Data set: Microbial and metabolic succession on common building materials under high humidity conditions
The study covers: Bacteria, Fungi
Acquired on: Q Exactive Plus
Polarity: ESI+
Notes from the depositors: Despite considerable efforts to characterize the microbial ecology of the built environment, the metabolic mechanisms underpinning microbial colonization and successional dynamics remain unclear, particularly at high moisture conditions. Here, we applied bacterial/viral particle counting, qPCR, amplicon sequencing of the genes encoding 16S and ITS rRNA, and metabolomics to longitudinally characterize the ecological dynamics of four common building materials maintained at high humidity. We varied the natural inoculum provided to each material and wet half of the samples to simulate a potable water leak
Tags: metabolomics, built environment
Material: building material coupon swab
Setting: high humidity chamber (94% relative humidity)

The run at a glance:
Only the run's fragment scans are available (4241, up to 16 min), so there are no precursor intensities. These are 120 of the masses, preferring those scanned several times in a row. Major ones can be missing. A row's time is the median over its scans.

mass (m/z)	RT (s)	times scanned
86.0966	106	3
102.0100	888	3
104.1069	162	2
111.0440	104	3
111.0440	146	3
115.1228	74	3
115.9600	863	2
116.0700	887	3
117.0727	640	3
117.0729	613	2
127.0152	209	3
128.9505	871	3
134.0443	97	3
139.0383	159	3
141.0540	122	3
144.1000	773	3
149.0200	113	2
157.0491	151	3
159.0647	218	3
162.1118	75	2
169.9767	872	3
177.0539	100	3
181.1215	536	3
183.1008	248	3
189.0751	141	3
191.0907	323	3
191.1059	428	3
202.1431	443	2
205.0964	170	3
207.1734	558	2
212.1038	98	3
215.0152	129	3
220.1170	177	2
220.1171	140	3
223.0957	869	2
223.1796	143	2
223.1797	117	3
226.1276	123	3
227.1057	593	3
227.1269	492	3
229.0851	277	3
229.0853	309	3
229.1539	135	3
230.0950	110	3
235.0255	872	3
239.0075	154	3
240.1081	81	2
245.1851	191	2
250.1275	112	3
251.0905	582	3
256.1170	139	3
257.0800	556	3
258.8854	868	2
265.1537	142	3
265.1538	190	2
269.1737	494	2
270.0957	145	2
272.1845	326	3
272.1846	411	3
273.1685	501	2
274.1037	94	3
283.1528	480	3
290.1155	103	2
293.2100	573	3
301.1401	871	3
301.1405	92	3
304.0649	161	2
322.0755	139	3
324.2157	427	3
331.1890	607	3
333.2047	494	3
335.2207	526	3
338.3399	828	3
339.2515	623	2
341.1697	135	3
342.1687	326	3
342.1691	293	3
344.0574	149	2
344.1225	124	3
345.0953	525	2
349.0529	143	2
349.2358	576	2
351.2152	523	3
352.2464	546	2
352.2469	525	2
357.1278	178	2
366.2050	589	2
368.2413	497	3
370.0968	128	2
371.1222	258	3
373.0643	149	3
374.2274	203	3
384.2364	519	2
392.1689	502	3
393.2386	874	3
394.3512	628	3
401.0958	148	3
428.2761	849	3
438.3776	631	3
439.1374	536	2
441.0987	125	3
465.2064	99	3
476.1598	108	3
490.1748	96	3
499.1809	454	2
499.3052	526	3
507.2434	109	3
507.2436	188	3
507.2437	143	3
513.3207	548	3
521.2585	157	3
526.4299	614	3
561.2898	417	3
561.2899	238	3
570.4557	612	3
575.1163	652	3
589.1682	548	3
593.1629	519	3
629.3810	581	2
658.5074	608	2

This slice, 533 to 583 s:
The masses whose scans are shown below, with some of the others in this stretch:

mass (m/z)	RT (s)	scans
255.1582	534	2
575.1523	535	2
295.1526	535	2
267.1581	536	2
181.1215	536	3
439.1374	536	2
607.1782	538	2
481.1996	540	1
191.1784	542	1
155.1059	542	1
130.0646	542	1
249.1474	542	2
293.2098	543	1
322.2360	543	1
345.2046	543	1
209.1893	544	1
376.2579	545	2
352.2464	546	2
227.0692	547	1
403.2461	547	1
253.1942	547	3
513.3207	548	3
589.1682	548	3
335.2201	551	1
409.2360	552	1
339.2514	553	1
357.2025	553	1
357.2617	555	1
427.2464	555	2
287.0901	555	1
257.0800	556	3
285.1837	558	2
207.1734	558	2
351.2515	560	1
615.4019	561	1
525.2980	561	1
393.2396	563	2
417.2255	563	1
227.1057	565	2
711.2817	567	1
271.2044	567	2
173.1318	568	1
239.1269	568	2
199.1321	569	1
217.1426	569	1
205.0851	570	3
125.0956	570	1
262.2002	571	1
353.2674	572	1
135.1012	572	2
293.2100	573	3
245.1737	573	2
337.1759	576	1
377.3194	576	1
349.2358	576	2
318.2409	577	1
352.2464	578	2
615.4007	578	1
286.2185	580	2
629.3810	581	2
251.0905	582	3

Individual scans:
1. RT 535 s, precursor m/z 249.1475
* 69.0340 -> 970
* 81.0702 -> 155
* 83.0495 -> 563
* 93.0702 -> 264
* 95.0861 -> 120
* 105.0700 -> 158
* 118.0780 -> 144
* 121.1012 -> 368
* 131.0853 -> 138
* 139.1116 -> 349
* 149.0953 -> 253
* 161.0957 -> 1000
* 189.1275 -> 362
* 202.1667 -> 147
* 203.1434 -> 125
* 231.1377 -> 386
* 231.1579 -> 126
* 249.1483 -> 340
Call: Composition C15H21O3+; not identified further.
Peak assignments: m/z 69.0340 C4H5O+ | m/z 81.0702 C6H9+ | m/z 83.0495 C5H7O+ | m/z 93.0702 C7H9+ | m/z 95.0861 C7H11+ | m/z 105.0700 C8H9+ | m/z 118.0780 C9H10+• | m/z 121.1012 C9H13+ | m/z 131.0853 C10H11+ | m/z 139.1116 C9H15O+ | m/z 149.0953 C10H13O+ | m/z 161.0957 C11H13O+ | m/z 189.1275 C13H17O+ | m/z 203.1434 C14H19O+ | m/z 231.1377 C15H19O2+ | m/z 249.1483 C15H21O3+ (precursor)

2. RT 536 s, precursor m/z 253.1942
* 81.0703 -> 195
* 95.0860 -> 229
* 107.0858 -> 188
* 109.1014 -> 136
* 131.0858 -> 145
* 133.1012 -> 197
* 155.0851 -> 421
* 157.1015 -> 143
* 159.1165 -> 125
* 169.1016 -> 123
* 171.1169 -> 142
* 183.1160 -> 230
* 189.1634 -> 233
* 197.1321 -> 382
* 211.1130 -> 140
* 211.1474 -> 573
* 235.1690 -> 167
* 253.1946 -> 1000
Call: Composition C19H25+; not identified further.
Peak assignments: m/z 81.0703 C6H9+ | m/z 95.0860 C7H11+ | m/z 107.0858 C8H11+ | m/z 109.1014 C8H13+ | m/z 131.0858 C10H11+ | m/z 133.1012 C10H13+ | m/z 155.0851 C12H11+ | m/z 157.1015 C12H13+ | m/z 159.1165 C12H15+ | m/z 169.1016 C13H13+ | m/z 171.1169 C13H15+ | m/z 183.1160 C14H15+ | m/z 189.1634 C14H21+ | m/z 197.1321 C15H17+ | m/z 211.1474 C16H19+ | m/z 253.1946 C19H25+ (precursor)

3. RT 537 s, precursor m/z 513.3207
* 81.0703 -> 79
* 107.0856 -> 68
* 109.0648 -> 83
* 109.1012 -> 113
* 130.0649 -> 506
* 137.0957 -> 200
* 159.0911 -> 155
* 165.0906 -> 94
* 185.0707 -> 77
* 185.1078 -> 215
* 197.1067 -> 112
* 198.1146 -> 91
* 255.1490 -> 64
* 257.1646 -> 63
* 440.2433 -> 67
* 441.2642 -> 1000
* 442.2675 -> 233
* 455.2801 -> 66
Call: Low-mass fragments fit 159.0911 C10H11N2+, 137.0957 C9H13O+, 130.0649 C9H8N+, 109.1012 C8H13+, 109.0648 C7H9O+, 107.0856 C8H11+, 81.0703 C6H9+. Possible markers: 159.0911 (tryptophan immonium), 130.0649 (indole methylene). Ranked ion formulas (unconfirmed): C32H41N4O2+, score 0.35.

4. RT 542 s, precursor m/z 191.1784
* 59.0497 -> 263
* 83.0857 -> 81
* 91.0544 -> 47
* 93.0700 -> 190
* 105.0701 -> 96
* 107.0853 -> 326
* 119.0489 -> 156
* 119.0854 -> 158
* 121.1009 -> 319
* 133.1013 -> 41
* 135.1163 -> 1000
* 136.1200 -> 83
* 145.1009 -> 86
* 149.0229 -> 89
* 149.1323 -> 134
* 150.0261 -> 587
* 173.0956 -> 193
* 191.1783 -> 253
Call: Tentative composition C14H23+. A better scan would help confirm this.
Peak assignments: m/z 83.0857 C6H11+ | m/z 91.0544 C7H7+ | m/z 93.0700 C7H9+ | m/z 105.0701 C8H9+ | m/z 107.0853 C8H11+ | m/z 119.0854 C9H11+ | m/z 121.1009 C9H13+ | m/z 133.1013 C10H13+ | m/z 135.1163 C10H15+ | m/z 149.1323 C11H17+ | m/z 191.1783 C14H23+ (precursor)

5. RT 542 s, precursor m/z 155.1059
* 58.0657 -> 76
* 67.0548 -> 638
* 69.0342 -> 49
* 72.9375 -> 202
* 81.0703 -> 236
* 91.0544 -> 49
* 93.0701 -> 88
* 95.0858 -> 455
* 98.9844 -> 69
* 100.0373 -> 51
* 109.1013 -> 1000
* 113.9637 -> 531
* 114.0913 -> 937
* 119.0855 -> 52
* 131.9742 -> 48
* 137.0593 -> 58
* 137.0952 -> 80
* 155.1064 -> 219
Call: C9H15O2+; most likely C9H14O2 as [M+H]+. No structure assigned.
Candidates for C9H14O2 [M+H]+, with the chance of each: 5-pent-1-enyloxolan-2-one, CCCC=CC1CCC(=O)O1 (0.14) | none of these (0.86)
Peak assignments: m/z 67.0548 C5H7+ | m/z 69.0342 C4H5O+ | m/z 81.0703 C6H9+ | m/z 91.0544 C7H7+ | m/z 93.0701 C7H9+ | m/z 95.0858 C7H11+ | m/z 109.1013 C8H13+ | m/z 119.0855 C9H11+ | m/z 137.0952 C9H13O+ | m/z 155.1064 C9H15O2+ (precursor)

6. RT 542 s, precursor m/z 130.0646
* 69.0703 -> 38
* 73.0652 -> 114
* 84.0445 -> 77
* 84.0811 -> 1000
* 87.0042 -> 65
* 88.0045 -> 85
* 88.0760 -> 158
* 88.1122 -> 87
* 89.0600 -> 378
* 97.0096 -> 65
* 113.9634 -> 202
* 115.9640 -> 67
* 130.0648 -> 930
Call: Tentative composition C9H8N+. This spectrum alone may not be enough to confirm it. Much of the strong signal is not assigned to this ion.

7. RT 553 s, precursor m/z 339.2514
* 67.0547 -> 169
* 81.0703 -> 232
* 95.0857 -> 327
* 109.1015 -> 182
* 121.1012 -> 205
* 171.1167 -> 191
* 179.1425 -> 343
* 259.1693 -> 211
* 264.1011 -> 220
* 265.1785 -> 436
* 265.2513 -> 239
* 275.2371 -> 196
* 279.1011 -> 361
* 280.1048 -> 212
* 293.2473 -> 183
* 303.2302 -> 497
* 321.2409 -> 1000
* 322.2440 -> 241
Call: C20H35O4+; most likely C20H34O4 as [M+H]+. No structure assigned.
Peak assignments: m/z 67.0547 C5H7+ | m/z 81.0703 C6H9+ | m/z 95.0857 C7H11+ | m/z 109.1015 C8H13+ | m/z 121.1012 C9H13+ | m/z 171.1167 C13H15+ | m/z 179.1425 C12H19O+ | m/z 259.1693 C17H23O2+ | m/z 265.1785 C16H25O3+ | m/z 265.2513 C18H33O+ | m/z 275.2371 C19H31O+ | m/z 293.2473 C19H33O2+ | m/z 303.2302 C20H31O2+ | m/z 321.2409 C20H33O3+

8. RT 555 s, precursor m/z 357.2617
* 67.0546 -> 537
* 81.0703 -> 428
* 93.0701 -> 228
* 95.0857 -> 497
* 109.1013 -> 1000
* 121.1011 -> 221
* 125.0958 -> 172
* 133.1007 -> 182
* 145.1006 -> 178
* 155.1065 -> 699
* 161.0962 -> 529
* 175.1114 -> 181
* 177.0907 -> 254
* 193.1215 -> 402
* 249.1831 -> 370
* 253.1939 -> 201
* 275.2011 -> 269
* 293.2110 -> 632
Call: Tentative composition C20H37O5+.
Peak assignments: m/z 67.0546 C5H7+ | m/z 81.0703 C6H9+ | m/z 93.0701 C7H9+ | m/z 95.0857 C7H11+ | m/z 109.1013 C8H13+ | m/z 121.1011 C9H13+ | m/z 125.0958 C8H13O+ | m/z 133.1007 C10H13+ | m/z 145.1006 C11H13+ | m/z 155.1065 C9H15O2+ | m/z 161.0962 C11H13O+ | m/z 175.1114 C12H15O+ | m/z 177.0907 C11H13O2+ | m/z 193.1215 C12H17O2+ | m/z 253.1939 C19H25+ | m/z 275.2011 C18H27O2+ | m/z 293.2110 C18H29O3+

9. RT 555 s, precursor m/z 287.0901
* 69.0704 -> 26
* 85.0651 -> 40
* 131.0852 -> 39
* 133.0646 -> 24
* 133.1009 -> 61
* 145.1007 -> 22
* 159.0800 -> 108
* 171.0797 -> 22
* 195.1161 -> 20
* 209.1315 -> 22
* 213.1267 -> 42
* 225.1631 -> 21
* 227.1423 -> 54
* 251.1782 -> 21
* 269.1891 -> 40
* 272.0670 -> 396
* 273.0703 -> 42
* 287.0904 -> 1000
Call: C16H15O5+; most likely C16H14O5 as [M+H]+. No structure assigned.
Peak assignments: m/z 69.0704 C5H9+ | m/z 85.0651 C5H9O+ | m/z 131.0852 C10H11+ | m/z 133.0646 C9H9O+ | m/z 159.0800 C11H11O+ | m/z 171.0797 C12H11O+ | m/z 272.0670 C15H12O5+• | m/z 287.0904 C16H15O5+ (precursor)

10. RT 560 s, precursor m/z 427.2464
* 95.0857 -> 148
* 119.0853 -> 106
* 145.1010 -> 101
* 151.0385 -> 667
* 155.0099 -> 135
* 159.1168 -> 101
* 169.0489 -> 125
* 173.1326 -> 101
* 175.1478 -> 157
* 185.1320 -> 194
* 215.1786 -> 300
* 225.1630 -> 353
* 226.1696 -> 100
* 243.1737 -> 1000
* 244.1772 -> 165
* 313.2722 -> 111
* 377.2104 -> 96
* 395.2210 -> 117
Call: Composition C26H35O5+; not identified further.
Peak assignments: m/z 95.0857 C7H11+ | m/z 119.0853 C9H11+ | m/z 145.1010 C11H13+ | m/z 151.0385 C8H7O3+ | m/z 159.1168 C12H15+ | m/z 169.0489 C8H9O4+ | m/z 173.1326 C13H17+ | m/z 175.1478 C13H19+ | m/z 185.1320 C14H17+ | m/z 215.1786 C16H23+ | m/z 225.1630 C17H21+ | m/z 243.1737 C17H23O+ | m/z 377.2104 C25H29O3+ | m/z 395.2210 C25H31O4+

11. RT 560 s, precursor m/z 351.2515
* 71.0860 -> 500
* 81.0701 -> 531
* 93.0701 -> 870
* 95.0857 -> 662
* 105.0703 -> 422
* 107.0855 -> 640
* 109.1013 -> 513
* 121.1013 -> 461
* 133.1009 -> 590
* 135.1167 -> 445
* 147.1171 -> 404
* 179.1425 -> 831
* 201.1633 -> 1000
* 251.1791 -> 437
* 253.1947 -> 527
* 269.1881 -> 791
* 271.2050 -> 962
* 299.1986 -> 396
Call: C21H35O4+; most likely C21H34O4 as [M+H]+. No structure assigned.
Candidates for C21H34O4 [M+H]+, with the chance of each: Tetrahydrocorticosterone, CC12CC(O)C3C(CCC4CC(O)CCC43C)C1CCC2C(=O)CO (0.14) | none of these (0.86)
Peak assignments: m/z 71.0860 C5H11+ | m/z 81.0701 C6H9+ | m/z 93.0701 C7H9+ | m/z 95.0857 C7H11+ | m/z 105.0703 C8H9+ | m/z 107.0855 C8H11+ | m/z 109.1013 C8H13+ | m/z 121.1013 C9H13+ | m/z 133.1009 C10H13+ | m/z 135.1167 C10H15+ | m/z 147.1171 C11H15+ | m/z 179.1425 C12H19O+ | m/z 201.1633 C15H21+ | m/z 251.1791 C19H23+ | m/z 253.1947 C19H25+ | m/z 271.2050 C19H27O+

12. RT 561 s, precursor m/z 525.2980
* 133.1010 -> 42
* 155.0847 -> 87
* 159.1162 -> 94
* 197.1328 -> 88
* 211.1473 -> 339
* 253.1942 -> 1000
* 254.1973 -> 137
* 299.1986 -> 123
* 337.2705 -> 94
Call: Low-mass fragments fit 159.1162 C12H15+, 155.0847 C12H11+.

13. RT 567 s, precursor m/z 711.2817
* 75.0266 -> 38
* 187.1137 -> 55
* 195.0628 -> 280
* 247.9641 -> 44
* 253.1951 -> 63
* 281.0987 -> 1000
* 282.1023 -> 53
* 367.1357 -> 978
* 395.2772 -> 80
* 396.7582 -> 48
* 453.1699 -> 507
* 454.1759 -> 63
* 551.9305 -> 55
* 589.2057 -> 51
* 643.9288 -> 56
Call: Composition C32H48NaO16+; not identified further.
Peak assignments: m/z 195.0628 C8H12NaO4+ | m/z 253.1951 C19H25+ | m/z 281.0987 C12H18NaO6+ | m/z 367.1357 C16H24NaO8+

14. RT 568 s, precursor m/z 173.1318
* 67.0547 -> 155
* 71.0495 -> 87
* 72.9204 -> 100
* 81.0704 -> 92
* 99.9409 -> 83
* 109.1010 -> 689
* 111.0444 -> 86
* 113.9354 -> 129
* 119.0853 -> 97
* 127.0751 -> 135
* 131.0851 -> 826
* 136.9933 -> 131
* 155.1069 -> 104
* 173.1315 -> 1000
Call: Composition C13H17+; not identified further.
Peak assignments: m/z 67.0547 C5H7+ | m/z 81.0704 C6H9+ | m/z 109.1010 C8H13+ | m/z 119.0853 C9H11+ | m/z 131.0851 C10H11+ | m/z 173.1315 C13H17+ (precursor)

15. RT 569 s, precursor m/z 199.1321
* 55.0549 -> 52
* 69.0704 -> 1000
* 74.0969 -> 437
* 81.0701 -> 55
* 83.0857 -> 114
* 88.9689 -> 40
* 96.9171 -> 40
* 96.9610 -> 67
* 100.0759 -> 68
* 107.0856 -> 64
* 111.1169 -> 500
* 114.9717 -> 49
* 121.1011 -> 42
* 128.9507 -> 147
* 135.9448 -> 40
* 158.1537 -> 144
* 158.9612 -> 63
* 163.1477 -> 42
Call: Composition C11H19O3+; not identified further.
Peak assignments: m/z 55.0549 C4H7+ | m/z 69.0704 C5H9+ | m/z 81.0701 C6H9+ | m/z 83.0857 C6H11+ | m/z 107.0856 C8H11+ | m/z 111.1169 C8H15+ | m/z 121.1011 C9H13+

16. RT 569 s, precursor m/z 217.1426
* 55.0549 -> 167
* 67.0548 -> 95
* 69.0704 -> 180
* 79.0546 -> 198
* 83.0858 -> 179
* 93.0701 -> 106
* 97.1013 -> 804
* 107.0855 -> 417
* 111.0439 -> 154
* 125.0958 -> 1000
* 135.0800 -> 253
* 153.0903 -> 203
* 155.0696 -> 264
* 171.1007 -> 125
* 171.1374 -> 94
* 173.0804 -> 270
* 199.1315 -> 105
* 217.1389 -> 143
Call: Composition C11H21O4+; not identified further.
Peak assignments: m/z 55.0549 C4H7+ | m/z 67.0548 C5H7+ | m/z 69.0704 C5H9+ | m/z 79.0546 C6H7+ | m/z 83.0858 C6H11+ | m/z 93.0701 C7H9+ | m/z 97.1013 C7H13+ | m/z 107.0855 C8H11+ | m/z 111.0439 C6H7O2+ | m/z 125.0958 C8H13O+ | m/z 135.0800 C9H11O+ | m/z 153.0903 C9H13O2+ | m/z 155.0696 C8H11O3+ | m/z 171.1007 C9H15O3+ | m/z 171.1374 C10H19O2+ | m/z 173.0804 C8H13O4+

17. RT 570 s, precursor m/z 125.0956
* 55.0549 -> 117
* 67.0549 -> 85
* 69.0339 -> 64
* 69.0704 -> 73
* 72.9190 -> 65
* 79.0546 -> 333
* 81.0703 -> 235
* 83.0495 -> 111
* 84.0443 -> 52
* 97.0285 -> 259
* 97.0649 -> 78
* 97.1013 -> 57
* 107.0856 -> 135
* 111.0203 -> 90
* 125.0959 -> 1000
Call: Composition C8H13O+; not identified further. May be an in-source fragment.
Peak assignments: m/z 55.0549 C4H7+ | m/z 67.0549 C5H7+ | m/z 69.0339 C4H5O+ | m/z 69.0704 C5H9+ | m/z 79.0546 C6H7+ | m/z 81.0703 C6H9+ | m/z 83.0495 C5H7O+ | m/z 97.0649 C6H9O+ | m/z 97.1013 C7H13+ | m/z 107.0856 C8H11+ | m/z 125.0959 C8H13O+ (precursor)

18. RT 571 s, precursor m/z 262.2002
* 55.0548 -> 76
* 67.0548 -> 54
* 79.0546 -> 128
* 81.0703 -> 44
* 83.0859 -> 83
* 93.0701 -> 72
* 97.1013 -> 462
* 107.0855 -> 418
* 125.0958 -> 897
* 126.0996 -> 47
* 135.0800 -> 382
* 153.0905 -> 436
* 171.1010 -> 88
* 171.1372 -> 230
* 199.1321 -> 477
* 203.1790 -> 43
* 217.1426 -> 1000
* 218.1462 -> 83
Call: [M+NH4]+ of C13H24O4, probably Diethyl azelate, CCOC(=O)CCCCCCCC(=O)OCC. Likely class: Fatty Acyls.
Candidates for C13H24O4 [M+NH4]+, with the chance of each: Diethyl azelate, CCOC(=O)CCCCCCCC(=O)OCC (0.76) | none of these (0.24)
Peak assignments: m/z 55.0548 C4H7+ | m/z 67.0548 C5H7+ | m/z 79.0546 C6H7+ | m/z 81.0703 C6H9+ | m/z 83.0859 C6H11+ | m/z 93.0701 C7H9+ | m/z 97.1013 C7H13+ | m/z 107.0855 C8H11+ | m/z 125.0958 C8H13O+ | m/z 135.0800 C9H11O+ | m/z 171.1372 C10H19O2+ | m/z 199.1321 C11H19O3+ | m/z 217.1426 C11H21O4+

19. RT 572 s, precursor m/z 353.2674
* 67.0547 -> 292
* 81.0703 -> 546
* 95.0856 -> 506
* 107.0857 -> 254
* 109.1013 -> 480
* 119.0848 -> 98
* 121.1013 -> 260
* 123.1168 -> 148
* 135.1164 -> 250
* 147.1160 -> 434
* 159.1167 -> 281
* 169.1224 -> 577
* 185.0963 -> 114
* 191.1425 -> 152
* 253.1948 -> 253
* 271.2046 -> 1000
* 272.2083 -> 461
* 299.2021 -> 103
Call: C21H37O4+; most likely C21H36O4 as [M+H]+. No structure assigned.
Peak assignments: m/z 67.0547 C5H7+ | m/z 81.0703 C6H9+ | m/z 95.0856 C7H11+ | m/z 107.0857 C8H11+ | m/z 109.1013 C8H13+ | m/z 119.0848 C9H11+ | m/z 121.1013 C9H13+ | m/z 123.1168 C9H15+ | m/z 135.1164 C10H15+ | m/z 147.1160 C11H15+ | m/z 159.1167 C12H15+ | m/z 169.1224 C10H17O2+ | m/z 185.0963 C13H13O+ | m/z 191.1425 C13H19O+ | m/z 253.1948 C19H25+ | m/z 271.2046 C19H27O+

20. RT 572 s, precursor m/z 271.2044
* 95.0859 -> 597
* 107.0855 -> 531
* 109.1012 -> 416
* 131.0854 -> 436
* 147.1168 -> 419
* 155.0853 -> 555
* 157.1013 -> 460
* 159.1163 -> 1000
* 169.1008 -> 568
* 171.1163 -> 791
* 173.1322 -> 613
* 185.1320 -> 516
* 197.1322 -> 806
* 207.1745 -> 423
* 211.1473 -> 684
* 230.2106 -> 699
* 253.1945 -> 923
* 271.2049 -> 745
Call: Composition C19H27O+; not identified further. Likely class: Steroids and steroid derivatives.
Peak assignments: m/z 95.0859 C7H11+ | m/z 107.0855 C8H11+ | m/z 109.1012 C8H13+ | m/z 131.0854 C10H11+ | m/z 147.1168 C11H15+ | m/z 155.0853 C12H11+ | m/z 157.1013 C12H13+ | m/z 159.1163 C12H15+ | m/z 169.1008 C13H13+ | m/z 171.1163 C13H15+ | m/z 173.1322 C13H17+ | m/z 185.1320 C14H17+ | m/z 197.1322 C15H17+ | m/z 207.1745 C14H23O+ | m/z 211.1473 C16H19+ | m/z 253.1945 C19H25+ | m/z 271.2049 C19H27O+ (precursor)

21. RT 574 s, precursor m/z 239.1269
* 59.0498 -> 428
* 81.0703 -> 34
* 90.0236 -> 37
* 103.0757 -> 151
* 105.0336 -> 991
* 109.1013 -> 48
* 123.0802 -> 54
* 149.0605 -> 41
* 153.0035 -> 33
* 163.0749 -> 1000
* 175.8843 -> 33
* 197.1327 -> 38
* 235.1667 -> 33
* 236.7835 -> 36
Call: C13H19O4+; most likely C13H18O4 as [M+H]+. No structure assigned.
Candidates for C13H18O4 [M+H]+, with the chance of each: 2-[2-(2-methoxyethoxy)ethoxy]-1-phenylethanone, COCCOCCOCC(=O)c1ccccc1 (0.14) | 1-(2-hydroxypropoxy)propan-2-yl benzoate, CC(O)COCC(C)OC(=O)c1ccccc1 (0.09) | none of these (0.77)
Peak assignments: m/z 59.0498 C3H7O+ | m/z 103.0757 C5H11O2+ | m/z 105.0336 C7H5O+ | m/z 109.1013 C8H13+ | m/z 123.0802 C8H11O+ | m/z 163.0749 C10H11O2+

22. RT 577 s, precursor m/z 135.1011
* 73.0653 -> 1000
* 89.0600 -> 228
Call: Composition C6H15O3+; not identified further. Likely class: Organooxygen compounds.
Peak assignments: m/z 73.0653 C4H9O+ | m/z 89.0600 C4H9O2+

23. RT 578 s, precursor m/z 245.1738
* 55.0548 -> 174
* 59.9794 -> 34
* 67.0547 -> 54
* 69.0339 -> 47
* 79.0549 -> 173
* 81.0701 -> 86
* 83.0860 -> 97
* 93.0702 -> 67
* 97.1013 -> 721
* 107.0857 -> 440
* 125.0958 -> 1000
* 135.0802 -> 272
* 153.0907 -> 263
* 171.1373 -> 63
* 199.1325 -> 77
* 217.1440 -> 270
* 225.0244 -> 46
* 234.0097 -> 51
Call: Comes out with scan 18, and the two masses fit one molecule, C13H24O4, as [M+NH4]+ there and [M+H]+ here. Diethyl azelate, C13H24O4, [M+H]+, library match (level 2). SMILES CCOC(=O)CCCCCCCC(=O)OCC.
Peak assignments: m/z 81.0701 C6H9+ | m/z 83.0860 C6H11+ | m/z 93.0702 C7H9+ | m/z 97.1013 C7H13+ | m/z 107.0857 C8H11+ | m/z 125.0958 C8H13O+ | m/z 171.1373 C10H19O2+ | m/z 199.1325 C11H19O3+ | m/z 217.1440 C11H21O4+

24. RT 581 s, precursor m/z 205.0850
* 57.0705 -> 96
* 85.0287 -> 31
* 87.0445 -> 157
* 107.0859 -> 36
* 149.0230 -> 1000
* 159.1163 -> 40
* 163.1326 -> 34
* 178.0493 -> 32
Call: Composition C12H13O3+; not identified further.
Peak assignments: m/z 57.0705 C4H9+ | m/z 87.0445 C4H7O2+ | m/z 149.0230 C8H5O3+

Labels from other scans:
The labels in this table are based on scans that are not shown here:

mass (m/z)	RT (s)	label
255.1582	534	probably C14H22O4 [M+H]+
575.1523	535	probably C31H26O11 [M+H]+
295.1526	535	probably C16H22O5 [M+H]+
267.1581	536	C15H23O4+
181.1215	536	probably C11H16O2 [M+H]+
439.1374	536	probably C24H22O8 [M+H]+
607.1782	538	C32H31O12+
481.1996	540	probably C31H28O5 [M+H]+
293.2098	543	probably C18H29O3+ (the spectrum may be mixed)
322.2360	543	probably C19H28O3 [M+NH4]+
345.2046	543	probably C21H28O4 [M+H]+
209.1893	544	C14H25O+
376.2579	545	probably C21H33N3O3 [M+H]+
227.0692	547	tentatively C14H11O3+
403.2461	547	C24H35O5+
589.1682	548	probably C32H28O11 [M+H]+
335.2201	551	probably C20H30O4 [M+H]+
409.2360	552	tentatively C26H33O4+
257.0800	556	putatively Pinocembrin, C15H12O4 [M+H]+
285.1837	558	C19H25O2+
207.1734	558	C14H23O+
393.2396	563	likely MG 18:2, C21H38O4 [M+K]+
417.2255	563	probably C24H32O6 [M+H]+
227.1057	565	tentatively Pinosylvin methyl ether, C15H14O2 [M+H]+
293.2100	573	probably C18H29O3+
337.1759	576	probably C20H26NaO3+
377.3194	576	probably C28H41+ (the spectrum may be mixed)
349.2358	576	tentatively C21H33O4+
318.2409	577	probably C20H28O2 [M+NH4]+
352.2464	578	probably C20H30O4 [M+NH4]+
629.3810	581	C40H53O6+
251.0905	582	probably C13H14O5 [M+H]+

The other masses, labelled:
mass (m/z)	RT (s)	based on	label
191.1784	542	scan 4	tentatively C14H23+
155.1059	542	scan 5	probably C9H14O2 [M+H]+
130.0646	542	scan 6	tentatively C9H8N+ (the spectrum may be mixed)
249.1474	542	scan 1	C15H21O3+
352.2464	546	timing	probably [M+NH4]+ of the molecule that gives 335.2201 (C20H30O4)
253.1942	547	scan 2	C19H25+
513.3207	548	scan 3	unknown
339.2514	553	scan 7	probably C20H34O4 [M+H]+
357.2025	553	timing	probably [M+Na]+ of the molecule that gives 335.2201 (C20H30O4)
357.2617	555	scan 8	tentatively C20H37O5+
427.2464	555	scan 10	C26H35O5+
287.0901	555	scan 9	probably C16H14O5 [M+H]+
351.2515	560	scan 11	probably C21H34O4 [M+H]+
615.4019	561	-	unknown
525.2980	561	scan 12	unknown
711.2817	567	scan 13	C32H48NaO16+
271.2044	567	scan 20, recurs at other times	C19H27O+ (perhaps background, or a peak's tail)
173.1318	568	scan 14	C13H17+
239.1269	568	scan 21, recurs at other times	probably C13H18O4 [M+H]+ (perhaps background, or a peak's tail)
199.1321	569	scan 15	C11H19O3+
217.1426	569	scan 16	C11H21O4+
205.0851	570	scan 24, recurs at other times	C12H13O3+ (perhaps background, or a peak's tail)
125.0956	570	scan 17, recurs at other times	C8H13O+ (perhaps background, or a peak's tail)
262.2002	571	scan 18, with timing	probably [M+NH4]+ of the molecule that gives 245.1737 (putatively Diethyl azelate), usually a lab contaminant
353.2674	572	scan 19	probably C21H36O4 [M+H]+
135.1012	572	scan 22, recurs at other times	C6H15O3+ (perhaps background, or a peak's tail)
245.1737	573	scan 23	putatively Diethyl azelate, C13H24O4 [M+H]+, usually a lab contaminant
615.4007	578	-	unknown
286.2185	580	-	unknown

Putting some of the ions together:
- At 551 s, 3 masses probably come from one molecule, C20H30O4: 335.2201 [M+H]+, 357.2025 [M+Na]+ and 352.2464 [M+NH4]+.
- At 573 s, 2 masses probably come from one molecule, putatively Diethyl azelate (C13H24O4), usually a lab contaminant: 245.1737 [M+H]+ and 262.2002 [M+NH4]+.